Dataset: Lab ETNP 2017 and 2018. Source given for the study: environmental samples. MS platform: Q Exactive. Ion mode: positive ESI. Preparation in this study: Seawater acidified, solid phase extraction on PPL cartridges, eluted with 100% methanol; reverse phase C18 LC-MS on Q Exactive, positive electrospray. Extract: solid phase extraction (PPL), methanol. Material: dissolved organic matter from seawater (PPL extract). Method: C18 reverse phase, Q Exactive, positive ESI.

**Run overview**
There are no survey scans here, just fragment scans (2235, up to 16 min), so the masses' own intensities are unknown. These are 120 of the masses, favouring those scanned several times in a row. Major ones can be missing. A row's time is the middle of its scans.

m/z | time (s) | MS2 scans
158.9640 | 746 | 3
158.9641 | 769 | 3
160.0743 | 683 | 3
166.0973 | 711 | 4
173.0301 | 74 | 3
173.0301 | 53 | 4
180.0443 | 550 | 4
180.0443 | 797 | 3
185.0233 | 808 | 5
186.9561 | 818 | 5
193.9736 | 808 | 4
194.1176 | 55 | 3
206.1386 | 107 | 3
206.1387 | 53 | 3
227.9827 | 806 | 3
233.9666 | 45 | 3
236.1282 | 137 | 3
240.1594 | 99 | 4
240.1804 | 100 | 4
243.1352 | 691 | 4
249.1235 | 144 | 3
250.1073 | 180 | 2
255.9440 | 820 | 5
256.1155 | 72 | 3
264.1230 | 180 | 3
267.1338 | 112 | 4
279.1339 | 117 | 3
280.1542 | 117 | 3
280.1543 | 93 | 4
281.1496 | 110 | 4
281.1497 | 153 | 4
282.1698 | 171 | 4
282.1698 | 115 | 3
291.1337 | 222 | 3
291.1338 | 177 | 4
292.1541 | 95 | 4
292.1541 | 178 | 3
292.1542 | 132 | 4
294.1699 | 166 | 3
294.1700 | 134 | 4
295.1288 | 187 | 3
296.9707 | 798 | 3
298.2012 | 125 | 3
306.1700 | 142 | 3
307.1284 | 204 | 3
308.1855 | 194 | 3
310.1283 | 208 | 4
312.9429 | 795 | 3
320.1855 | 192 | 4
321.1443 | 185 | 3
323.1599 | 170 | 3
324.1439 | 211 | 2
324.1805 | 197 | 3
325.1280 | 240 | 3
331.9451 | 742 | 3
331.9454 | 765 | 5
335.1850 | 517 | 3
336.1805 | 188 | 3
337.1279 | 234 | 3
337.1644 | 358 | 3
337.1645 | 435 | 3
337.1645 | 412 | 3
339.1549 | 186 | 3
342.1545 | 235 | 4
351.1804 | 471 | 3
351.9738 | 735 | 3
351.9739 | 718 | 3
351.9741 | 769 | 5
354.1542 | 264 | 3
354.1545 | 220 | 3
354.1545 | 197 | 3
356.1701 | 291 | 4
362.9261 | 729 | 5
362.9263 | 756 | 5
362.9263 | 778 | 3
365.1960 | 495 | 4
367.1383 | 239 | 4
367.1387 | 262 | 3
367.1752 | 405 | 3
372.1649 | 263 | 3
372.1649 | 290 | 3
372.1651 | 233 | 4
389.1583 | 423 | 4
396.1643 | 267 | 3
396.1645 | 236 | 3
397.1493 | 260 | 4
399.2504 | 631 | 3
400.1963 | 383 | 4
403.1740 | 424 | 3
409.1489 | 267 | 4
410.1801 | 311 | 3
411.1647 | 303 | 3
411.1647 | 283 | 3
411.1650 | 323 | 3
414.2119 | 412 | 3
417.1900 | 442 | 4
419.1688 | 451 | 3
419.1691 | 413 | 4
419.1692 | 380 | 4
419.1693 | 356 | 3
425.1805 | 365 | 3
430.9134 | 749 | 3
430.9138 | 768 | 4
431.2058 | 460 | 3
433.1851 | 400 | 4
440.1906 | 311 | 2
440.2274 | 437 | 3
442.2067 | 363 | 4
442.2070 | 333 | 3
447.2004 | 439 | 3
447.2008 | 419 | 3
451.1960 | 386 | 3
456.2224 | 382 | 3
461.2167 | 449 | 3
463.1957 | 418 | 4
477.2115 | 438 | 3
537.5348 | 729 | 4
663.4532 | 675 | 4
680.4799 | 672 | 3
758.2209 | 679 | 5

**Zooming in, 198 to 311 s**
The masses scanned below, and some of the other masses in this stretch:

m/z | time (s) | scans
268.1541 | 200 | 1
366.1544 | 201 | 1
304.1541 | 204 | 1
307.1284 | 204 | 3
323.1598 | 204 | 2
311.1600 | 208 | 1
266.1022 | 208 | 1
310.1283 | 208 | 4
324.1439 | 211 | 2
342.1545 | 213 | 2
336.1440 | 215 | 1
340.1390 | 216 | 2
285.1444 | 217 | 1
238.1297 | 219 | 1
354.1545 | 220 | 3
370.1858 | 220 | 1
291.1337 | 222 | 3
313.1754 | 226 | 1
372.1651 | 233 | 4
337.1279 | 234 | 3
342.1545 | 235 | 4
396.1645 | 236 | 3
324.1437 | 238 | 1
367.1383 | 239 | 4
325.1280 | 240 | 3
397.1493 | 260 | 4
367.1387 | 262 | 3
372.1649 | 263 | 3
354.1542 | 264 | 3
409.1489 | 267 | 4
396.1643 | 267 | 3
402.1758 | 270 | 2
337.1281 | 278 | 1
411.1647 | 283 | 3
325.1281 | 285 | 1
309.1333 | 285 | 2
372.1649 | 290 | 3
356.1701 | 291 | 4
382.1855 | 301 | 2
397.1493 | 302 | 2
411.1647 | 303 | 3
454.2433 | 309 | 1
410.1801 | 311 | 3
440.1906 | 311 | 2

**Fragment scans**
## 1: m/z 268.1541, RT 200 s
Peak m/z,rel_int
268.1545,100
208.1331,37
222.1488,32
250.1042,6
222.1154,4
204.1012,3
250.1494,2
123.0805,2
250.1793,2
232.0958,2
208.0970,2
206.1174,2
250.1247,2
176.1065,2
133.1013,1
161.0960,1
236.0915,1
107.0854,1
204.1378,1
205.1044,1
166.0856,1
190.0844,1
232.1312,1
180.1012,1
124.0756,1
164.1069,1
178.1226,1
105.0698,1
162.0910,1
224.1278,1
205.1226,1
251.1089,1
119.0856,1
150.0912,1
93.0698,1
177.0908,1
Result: Ion C14H22NO4+, likely [M+H]+ of C14H21NO4; structure open. Estimated probability 0.83.
Annotated peaks:
268.1545 precursor
222.1488 C13H20NO2+ (loss of CH2O2)
208.1331 C12H18NO2+ (loss of C2H4O2)
208.0970 C11H14NO3+ (loss of C3H8O)
206.1174 C12H16NO2+ (loss of C2H6O2)
204.1012 C12H14NO2+
176.1065 C11H14NO+ (loss of C3H8O3)
123.0805 C8H11O+

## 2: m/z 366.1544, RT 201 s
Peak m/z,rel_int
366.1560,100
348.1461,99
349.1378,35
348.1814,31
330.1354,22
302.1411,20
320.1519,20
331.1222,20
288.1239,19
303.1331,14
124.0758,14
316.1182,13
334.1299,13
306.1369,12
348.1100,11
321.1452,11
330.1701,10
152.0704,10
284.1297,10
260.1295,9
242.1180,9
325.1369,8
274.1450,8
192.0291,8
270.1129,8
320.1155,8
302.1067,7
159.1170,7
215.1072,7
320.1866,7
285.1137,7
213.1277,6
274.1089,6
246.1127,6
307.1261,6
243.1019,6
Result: Best ion formula, uncertain: C18H24NO7+. A better scan would help confirm this.

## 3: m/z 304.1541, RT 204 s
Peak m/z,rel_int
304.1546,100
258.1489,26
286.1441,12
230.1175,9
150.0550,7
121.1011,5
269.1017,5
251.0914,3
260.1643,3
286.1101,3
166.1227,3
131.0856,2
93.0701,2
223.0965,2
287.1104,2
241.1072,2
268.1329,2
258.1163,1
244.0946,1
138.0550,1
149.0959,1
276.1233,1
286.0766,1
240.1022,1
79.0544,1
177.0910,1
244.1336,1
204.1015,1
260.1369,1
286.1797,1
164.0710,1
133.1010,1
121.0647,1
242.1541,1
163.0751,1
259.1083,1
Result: Ion C17H22NO4+, likely [M+H]+ of C17H21NO4; structure open. Estimated probability 0.84.
Annotated peaks:
304.1546 precursor
286.1441 C17H20NO3+ (loss of H2O)
276.1233 C15H18NO4+ (loss of C2H4)
268.1329 C17H18NO2+ (loss of 2 H2O)
260.1643 C16H22NO2+ (loss of CO2)
258.1489 C16H20NO2+ (loss of CH2O2)
230.1175 C14H16NO2+ (loss of C3H6O2)
223.0965 C12H15O4+ (loss of C5H7N)
166.1227 C10H16NO+
150.0550 C8H8NO2+
149.0959 C10H13O+
138.0550 C7H8NO2+
131.0856 C10H11+
121.1011 C9H13+
93.0701 C7H9+

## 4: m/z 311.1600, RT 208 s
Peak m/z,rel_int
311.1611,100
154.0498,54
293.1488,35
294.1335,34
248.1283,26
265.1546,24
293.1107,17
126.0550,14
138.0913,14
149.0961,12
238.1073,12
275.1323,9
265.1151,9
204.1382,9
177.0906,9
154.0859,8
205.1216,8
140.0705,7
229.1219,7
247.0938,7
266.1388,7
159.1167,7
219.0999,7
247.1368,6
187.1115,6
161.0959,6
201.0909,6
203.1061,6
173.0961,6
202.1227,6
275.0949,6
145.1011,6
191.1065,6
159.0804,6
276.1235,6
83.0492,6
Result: Ion formula C15H23N2O5+; adduct and structure open. Estimated probability 0.97.
Annotated peaks:
311.1611 precursor
294.1335 C15H20NO5+ (loss of NH3)
293.1488 C15H21N2O4+ (loss of H2O)
276.1235 C15H18NO4+ (loss of H2O + NH3)
266.1388 C14H20NO4+ (loss of CH3NO)
265.1546 C14H21N2O3+ (loss of CH2O2)
248.1283 C14H18NO3+ (loss of CH5NO2)
238.1073 C12H16NO4+ (loss of C3H7NO)
205.1216 C13H17O2+
204.1382 C13H18NO+
203.1061 C13H15O2+
202.1227 C13H16NO+
201.0909 C13H13O2+
191.1065 C12H15O2+
187.1115 C13H15O+
177.0906 C11H13O2+
173.0961 C12H13O+
161.0959 C11H13O+
159.1167 C12H15+
159.0804 C11H11O+
154.0859 C8H12NO2+
154.0498 C7H8NO3+
149.0961 C10H13O+
145.1011 C11H13+
140.0705 C7H10NO2+
138.0913 C8H12NO+
126.0550 C6H8NO2+
83.0492 C5H7O+

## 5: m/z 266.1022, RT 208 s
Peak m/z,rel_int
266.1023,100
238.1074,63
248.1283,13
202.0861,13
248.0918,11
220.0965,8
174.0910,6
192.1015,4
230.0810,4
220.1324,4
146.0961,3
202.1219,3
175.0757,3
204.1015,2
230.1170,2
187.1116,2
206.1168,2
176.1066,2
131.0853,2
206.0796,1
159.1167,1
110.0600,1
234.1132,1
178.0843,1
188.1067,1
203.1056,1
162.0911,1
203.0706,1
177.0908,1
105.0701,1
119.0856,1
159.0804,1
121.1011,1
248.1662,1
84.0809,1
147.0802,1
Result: Ion formula C13H16NO5+; adduct and structure open. Estimated probability 0.99.
Annotated peaks:
266.1023 precursor
248.0918 C13H14NO4+ (loss of H2O)
238.1074 C12H16NO4+ (loss of CO)
230.0810 C13H12NO3+ (loss of 2 H2O)
220.0965 C12H14NO3+ (loss of CH2O2)
202.0861 C12H12NO2+ (loss of CH2O2 + H2O)
192.1015 C11H14NO2+ (loss of C2H2O3)
175.0757 C11H11O2+ (loss of C2H5NO3)
174.0910 C11H12NO+ (loss of C2H4O4)
146.0961 C10H12N+

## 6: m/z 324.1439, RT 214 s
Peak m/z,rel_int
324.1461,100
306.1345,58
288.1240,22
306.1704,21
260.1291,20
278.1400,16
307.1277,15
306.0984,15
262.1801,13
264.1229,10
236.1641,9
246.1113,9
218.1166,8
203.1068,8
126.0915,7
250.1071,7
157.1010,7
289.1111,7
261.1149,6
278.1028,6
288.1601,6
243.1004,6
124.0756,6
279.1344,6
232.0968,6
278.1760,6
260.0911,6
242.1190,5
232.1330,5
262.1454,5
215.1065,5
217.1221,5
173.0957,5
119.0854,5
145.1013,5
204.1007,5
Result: Ion formula C16H22NO6+; adduct and structure open. Estimated probability 1.00.
Annotated peaks:
324.1461 precursor
306.1345 C16H20NO5+ (loss of H2O)
288.1240 C16H18NO4+ (loss of 2 H2O)
278.1028 C14H16NO5+ (loss of C2H6O)
264.1229 C14H18NO4+ (loss of C2H4O2)
260.1291 C15H18NO3+ (loss of CH2O2 + H2O)
260.0911 C14H14NO4+
250.1071 C13H16NO4+ (loss of C3H6O2)
236.1641 C14H22NO2+ (loss of C2O4)
232.1330 C14H18NO2+ (loss of C2H4O4)
232.0968 C13H14NO3+ (loss of C3H8O3)
217.1221 C14H17O2+
215.1065 C14H15O2+
203.1068 C13H15O2+
173.0957 C12H13O+
157.1010 C12H13+
145.1013 C11H13+
126.0915 C7H12NO+
124.0756 C7H10NO+
119.0854 C9H11+

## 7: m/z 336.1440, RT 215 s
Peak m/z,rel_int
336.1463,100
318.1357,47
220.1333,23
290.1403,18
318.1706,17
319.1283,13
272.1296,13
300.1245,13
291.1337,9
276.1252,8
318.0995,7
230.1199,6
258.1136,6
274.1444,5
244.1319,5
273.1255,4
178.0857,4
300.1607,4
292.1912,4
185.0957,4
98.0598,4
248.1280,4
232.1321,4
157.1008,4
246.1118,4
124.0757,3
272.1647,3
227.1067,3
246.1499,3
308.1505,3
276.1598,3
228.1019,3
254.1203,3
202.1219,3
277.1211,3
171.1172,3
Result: Ion formula C17H22NO6+; adduct and structure open. Another ion of the same compound would help confirm this.

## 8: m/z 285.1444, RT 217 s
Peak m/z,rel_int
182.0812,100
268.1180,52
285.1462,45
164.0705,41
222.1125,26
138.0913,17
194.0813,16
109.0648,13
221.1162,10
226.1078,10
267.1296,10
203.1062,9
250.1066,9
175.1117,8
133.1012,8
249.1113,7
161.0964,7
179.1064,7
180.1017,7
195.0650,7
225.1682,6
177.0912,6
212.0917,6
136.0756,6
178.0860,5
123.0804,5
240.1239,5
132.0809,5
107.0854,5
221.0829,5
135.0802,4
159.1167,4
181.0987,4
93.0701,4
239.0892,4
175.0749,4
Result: Ion formula C13H21N2O5+; adduct and structure open. Estimated probability 1.00.
Annotated peaks:
285.1462 precursor
268.1180 C13H18NO5+ (loss of NH3)
250.1066 C13H16NO4+ (loss of H2O + NH3)
240.1239 C12H18NO4+ (loss of CH3NO)
226.1078 C11H16NO4+ (loss of C2H5NO)
222.1125 C12H16NO3+ (loss of CH5NO2)
212.0917 C10H14NO4+ (loss of C3H7NO)
195.0650 C10H11O4+ (loss of C3H10N2O)
194.0813 C10H12NO3+ (loss of C3H9NO2)
182.0812 C9H12NO3+
180.1017 C10H14NO2+
179.1064 C11H15O2+
178.0860 C10H12NO2+
177.0912 C11H13O2+
175.1117 C12H15O+
175.0749 C11H11O2+
164.0705 C9H10NO2+
161.0964 C11H13O+
159.1167 C12H15+
138.0913 C8H12NO+
136.0756 C8H10NO+
135.0802 C9H11O+
133.1012 C10H13+
132.0809 C9H10N+
123.0804 C8H11O+
109.0648 C7H9O+
107.0854 C8H11+
93.0701 C7H9+

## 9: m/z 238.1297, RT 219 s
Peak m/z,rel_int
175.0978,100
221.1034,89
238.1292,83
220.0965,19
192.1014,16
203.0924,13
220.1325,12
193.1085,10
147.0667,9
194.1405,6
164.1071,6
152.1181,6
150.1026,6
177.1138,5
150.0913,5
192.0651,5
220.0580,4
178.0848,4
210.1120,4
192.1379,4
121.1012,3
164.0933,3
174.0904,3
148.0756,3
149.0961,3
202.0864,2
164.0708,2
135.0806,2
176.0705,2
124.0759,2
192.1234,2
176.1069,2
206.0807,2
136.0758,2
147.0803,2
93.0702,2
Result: Ion formula C10H16N5O2+; adduct and structure open. Estimated probability 1.00.
Annotated peaks:
238.1292 precursor
221.1034 C10H13N4O2+ (loss of NH3)
220.0965 C10H12N4O2+•
203.0924 C10H11N4O+ (loss of H2O + NH3)
194.1405 C9H16N5+ (loss of CO2)
193.1085 C9H13N4O+ (loss of CH3NO)
192.1014 C9H12N4O+•
175.0978 C9H11N4+ (loss of CH5NO2)
152.1181 C8H14N3+ (loss of C2H2N2O2)
150.1026 C8H12N3+ (loss of C2H4N2O2)
147.0667 C7H7N4+ (loss of C3H9NO2)

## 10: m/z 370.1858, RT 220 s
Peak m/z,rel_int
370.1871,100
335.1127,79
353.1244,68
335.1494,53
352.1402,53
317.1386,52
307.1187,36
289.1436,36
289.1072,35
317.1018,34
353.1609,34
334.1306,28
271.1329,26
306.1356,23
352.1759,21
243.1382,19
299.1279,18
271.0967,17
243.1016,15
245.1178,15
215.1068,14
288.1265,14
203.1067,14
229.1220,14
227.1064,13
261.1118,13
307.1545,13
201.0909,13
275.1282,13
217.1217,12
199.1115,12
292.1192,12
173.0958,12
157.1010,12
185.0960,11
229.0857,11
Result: Ion formula C18H28NO7+; adduct and structure open. Estimated probability 1.00.
Annotated peaks:
370.1871 precursor
352.1759 C18H26NO6+ (loss of H2O)
335.1494 C18H23O6+ (loss of H2O + NH3)
317.1386 C18H21O5+ (loss of 2 H2O + NH3)
307.1545 C17H23O5+ (loss of CH5NO2)
307.1187 C16H19O6+
299.1279 C18H19O4+
289.1436 C17H21O4+
289.1072 C16H17O5+
275.1282 C16H19O4+
271.1329 C17H19O3+
271.0967 C16H15O4+
261.1118 C15H17O4+
245.1178 C15H17O3+
243.1382 C16H19O2+
243.1016 C15H15O3+
229.1220 C15H17O2+
227.1064 C15H15O2+
217.1217 C14H17O2+
203.1067 C13H15O2+
201.0909 C13H13O2+
199.1115 C14H15O+
185.0960 C13H13O+
173.0958 C12H13O+
157.1010 C12H13+

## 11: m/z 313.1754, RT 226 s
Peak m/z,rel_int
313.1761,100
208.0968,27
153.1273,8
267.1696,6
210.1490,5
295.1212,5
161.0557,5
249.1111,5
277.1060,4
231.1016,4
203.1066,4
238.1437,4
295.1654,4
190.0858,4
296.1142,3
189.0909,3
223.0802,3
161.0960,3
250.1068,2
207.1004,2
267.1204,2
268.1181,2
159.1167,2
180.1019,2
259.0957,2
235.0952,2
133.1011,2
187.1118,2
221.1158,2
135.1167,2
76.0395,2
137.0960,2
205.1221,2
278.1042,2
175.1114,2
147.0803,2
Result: Best ion formula, uncertain: C15H25N2O5+. Another ion of the same compound would help confirm this. Estimated probability 0.88.
Annotated peaks:
313.1761 precursor
295.1654 C15H23N2O4+ (loss of H2O)
268.1181 C13H18NO5+ (loss of C2H7N)
267.1696 C14H23N2O3+ (loss of CH2O2)
250.1068 C13H16NO4+
238.1437 C13H20NO3+ (loss of C2H5NO2)
231.1016 C14H15O3+
210.1490 C12H20NO2+
208.0968 C11H14NO3+
205.1221 C13H17O2+
203.1066 C13H15O2+
189.0909 C12H13O2+
187.1118 C13H15O+
180.1019 C10H14NO2+
175.1114 C12H15O+
161.0960 C11H13O+
161.0557 C5H9N2O4+
159.1167 C12H15+
153.1273 C10H17O+
147.0803 C10H11O+
137.0960 C9H13O+
135.1167 C10H15+
133.1011 C10H13+
76.0395 C2H6NO2+

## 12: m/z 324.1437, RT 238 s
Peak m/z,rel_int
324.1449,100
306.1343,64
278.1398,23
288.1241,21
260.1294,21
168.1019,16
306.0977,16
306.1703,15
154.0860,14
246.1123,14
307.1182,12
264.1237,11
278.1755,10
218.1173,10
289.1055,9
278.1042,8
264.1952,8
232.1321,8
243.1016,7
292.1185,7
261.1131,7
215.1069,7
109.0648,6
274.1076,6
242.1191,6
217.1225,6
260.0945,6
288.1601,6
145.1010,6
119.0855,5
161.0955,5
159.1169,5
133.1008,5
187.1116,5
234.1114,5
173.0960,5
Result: Ion formula C16H22NO6+; adduct and structure open. Estimated probability 1.00.
Annotated peaks:
324.1449 precursor
307.1182 C16H19O6+ (loss of NH3)
306.1343 C16H20NO5+ (loss of H2O)
292.1185 C15H18NO5+ (loss of CH4O)
274.1076 C15H16NO4+
264.1237 C14H18NO4+ (loss of C2H4O2)
261.1131 C15H17O4+ (loss of CH5NO2)
246.1123 C14H16NO3+ (loss of C2H6O3)
243.1016 C15H15O3+
218.1173 C13H16NO2+
217.1225 C14H17O2+
215.1069 C14H15O2+
187.1116 C13H15O+
173.0960 C12H13O+
168.1019 C9H14NO2+
161.0955 C11H13O+
159.1169 C12H15+
154.0860 C8H12NO2+
145.1010 C11H13+
133.1008 C10H13+
119.0855 C9H11+
109.0648 C7H9O+

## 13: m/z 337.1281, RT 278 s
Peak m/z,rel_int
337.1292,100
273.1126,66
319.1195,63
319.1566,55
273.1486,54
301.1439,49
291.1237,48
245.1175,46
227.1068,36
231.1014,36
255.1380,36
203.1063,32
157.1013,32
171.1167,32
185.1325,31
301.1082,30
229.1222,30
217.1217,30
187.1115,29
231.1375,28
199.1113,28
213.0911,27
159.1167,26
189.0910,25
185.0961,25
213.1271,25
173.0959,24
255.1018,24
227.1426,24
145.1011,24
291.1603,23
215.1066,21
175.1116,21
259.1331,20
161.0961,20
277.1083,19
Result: Ion formula C17H21O7+; adduct and structure open. Estimated probability 0.98.
Annotated peaks:
337.1292 precursor
291.1237 C16H19O5+ (loss of CH2O2)
273.1126 C16H17O4+ (loss of CH2O2 + H2O)
259.1331 C16H19O3+ (loss of CH2O4)
255.1018 C16H15O3+
245.1175 C15H17O3+ (loss of C2H4O4)
231.1375 C15H19O2+
231.1014 C14H15O3+
229.1222 C15H17O2+
227.1068 C15H15O2+
217.1217 C14H17O2+
215.1066 C14H15O2+
213.1271 C15H17O+
213.0911 C14H13O2+
203.1063 C13H15O2+
199.1113 C14H15O+
189.0910 C12H13O2+
187.1115 C13H15O+
185.1325 C14H17+
185.0961 C13H13O+
175.1116 C12H15O+
173.0959 C12H13O+
171.1167 C13H15+
161.0961 C11H13O+
159.1167 C12H15+
157.1013 C12H13+
145.1011 C11H13+

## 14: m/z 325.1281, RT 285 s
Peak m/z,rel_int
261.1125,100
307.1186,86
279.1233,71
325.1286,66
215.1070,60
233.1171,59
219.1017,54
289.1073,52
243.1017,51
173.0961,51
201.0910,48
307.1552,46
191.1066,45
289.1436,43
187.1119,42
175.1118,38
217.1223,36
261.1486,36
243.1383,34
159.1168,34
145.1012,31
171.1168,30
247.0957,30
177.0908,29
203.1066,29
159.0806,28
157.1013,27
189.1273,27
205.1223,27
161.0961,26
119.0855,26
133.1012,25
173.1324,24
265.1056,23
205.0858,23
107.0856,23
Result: Ion C16H21O7+, likely [M+H]+ of C16H20O7; structure open. Estimated probability 0.86.
Annotated peaks:
325.1286 precursor
307.1186 C16H19O6+ (loss of H2O)
289.1073 C16H17O5+ (loss of 2 H2O)
279.1233 C15H19O5+ (loss of CH2O2)
261.1125 C15H17O4+ (loss of CH2O2 + H2O)
247.0957 C14H15O4+ (loss of C2H6O3)
243.1017 C15H15O3+
233.1171 C14H17O3+ (loss of C2H4O4)
219.1017 C13H15O3+
217.1223 C14H17O2+
215.1070 C14H15O2+
205.1223 C13H17O2+
205.0858 C12H13O3+
203.1066 C13H15O2+
201.0910 C13H13O2+
191.1066 C12H15O2+
189.1273 C13H17O+
187.1119 C13H15O+
177.0908 C11H13O2+
175.1118 C12H15O+
173.1324 C13H17+
173.0961 C12H13O+
171.1168 C13H15+
161.0961 C11H13O+
159.1168 C12H15+
159.0806 C11H11O+
157.1013 C12H13+
145.1012 C11H13+
133.1012 C10H13+
119.0855 C9H11+
107.0856 C8H11+

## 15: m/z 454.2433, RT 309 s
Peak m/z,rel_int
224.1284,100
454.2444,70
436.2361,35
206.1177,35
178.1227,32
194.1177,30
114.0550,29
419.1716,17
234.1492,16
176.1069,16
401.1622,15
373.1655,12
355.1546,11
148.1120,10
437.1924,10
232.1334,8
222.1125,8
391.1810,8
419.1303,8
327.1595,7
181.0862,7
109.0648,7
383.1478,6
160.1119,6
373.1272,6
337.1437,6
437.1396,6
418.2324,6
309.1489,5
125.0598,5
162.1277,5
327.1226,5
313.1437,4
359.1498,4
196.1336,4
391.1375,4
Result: Ion formula C23H36NO8+; adduct and structure open. Estimated probability 0.93.
Annotated peaks:
454.2444 precursor
373.1655 C21H25O6+
359.1498 C20H23O6+
355.1546 C21H23O5+
337.1437 C21H21O4+
327.1595 C20H23O4+
309.1489 C20H21O3+
234.1492 C14H20NO2+
232.1334 C14H18NO2+
224.1284 C12H18NO3+
222.1125 C12H16NO3+
206.1177 C12H16NO2+
196.1336 C11H18NO2+
194.1177 C11H16NO2+
181.0862 C10H13O3+
178.1227 C11H16NO+
176.1069 C11H14NO+
162.1277 C11H16N+
160.1119 C11H14N+
148.1120 C10H14N+
125.0598 C7H9O2+
114.0550 C5H8NO2+
109.0648 C7H9O+

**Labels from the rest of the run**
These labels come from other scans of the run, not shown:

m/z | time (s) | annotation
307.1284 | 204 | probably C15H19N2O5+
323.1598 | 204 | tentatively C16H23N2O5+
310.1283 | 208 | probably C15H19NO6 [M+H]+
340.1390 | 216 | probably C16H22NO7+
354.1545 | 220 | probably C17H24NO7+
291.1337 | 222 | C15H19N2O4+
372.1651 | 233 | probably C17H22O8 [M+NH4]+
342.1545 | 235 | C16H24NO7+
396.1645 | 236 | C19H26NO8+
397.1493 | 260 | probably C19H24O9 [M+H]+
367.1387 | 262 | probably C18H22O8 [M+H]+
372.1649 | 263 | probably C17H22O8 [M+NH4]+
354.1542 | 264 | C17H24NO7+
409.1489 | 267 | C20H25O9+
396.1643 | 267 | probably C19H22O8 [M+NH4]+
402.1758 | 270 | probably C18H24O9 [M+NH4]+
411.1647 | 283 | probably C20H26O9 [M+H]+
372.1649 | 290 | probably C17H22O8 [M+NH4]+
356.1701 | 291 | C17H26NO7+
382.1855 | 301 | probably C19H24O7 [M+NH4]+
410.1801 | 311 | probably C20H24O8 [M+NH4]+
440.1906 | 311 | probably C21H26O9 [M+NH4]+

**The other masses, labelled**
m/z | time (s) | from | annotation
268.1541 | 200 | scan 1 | probably C14H21NO4 [M+H]+
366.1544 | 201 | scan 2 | tentatively C18H24NO7+
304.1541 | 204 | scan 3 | probably C17H21NO4 [M+H]+
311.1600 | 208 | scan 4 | C15H23N2O5+
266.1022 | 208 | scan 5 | C13H16NO5+
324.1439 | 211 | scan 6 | C16H22NO6+
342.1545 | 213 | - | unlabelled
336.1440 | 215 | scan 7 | probably C17H22NO6+
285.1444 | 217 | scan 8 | C13H21N2O5+
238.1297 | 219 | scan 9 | C10H16N5O2+
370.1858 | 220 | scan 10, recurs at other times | C18H28NO7+ (perhaps background, or a peak's tail)
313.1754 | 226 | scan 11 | tentatively C15H25N2O5+
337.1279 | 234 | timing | probably [M+H-H2O]+ of the molecule that gives 372.1651 (C17H22O8)
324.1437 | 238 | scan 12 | C16H22NO6+
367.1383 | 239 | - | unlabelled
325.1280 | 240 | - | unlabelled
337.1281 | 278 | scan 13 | C17H21O7+
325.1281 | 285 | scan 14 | probably C16H20O7 [M+H]+
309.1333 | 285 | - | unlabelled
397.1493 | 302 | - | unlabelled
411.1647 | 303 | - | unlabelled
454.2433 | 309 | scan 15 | C23H36NO8+

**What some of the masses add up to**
- At 233 s, 2 masses probably come from one molecule, C17H22O8: 372.1651 [M+NH4]+ and 337.1279 [M+H-H2O]+.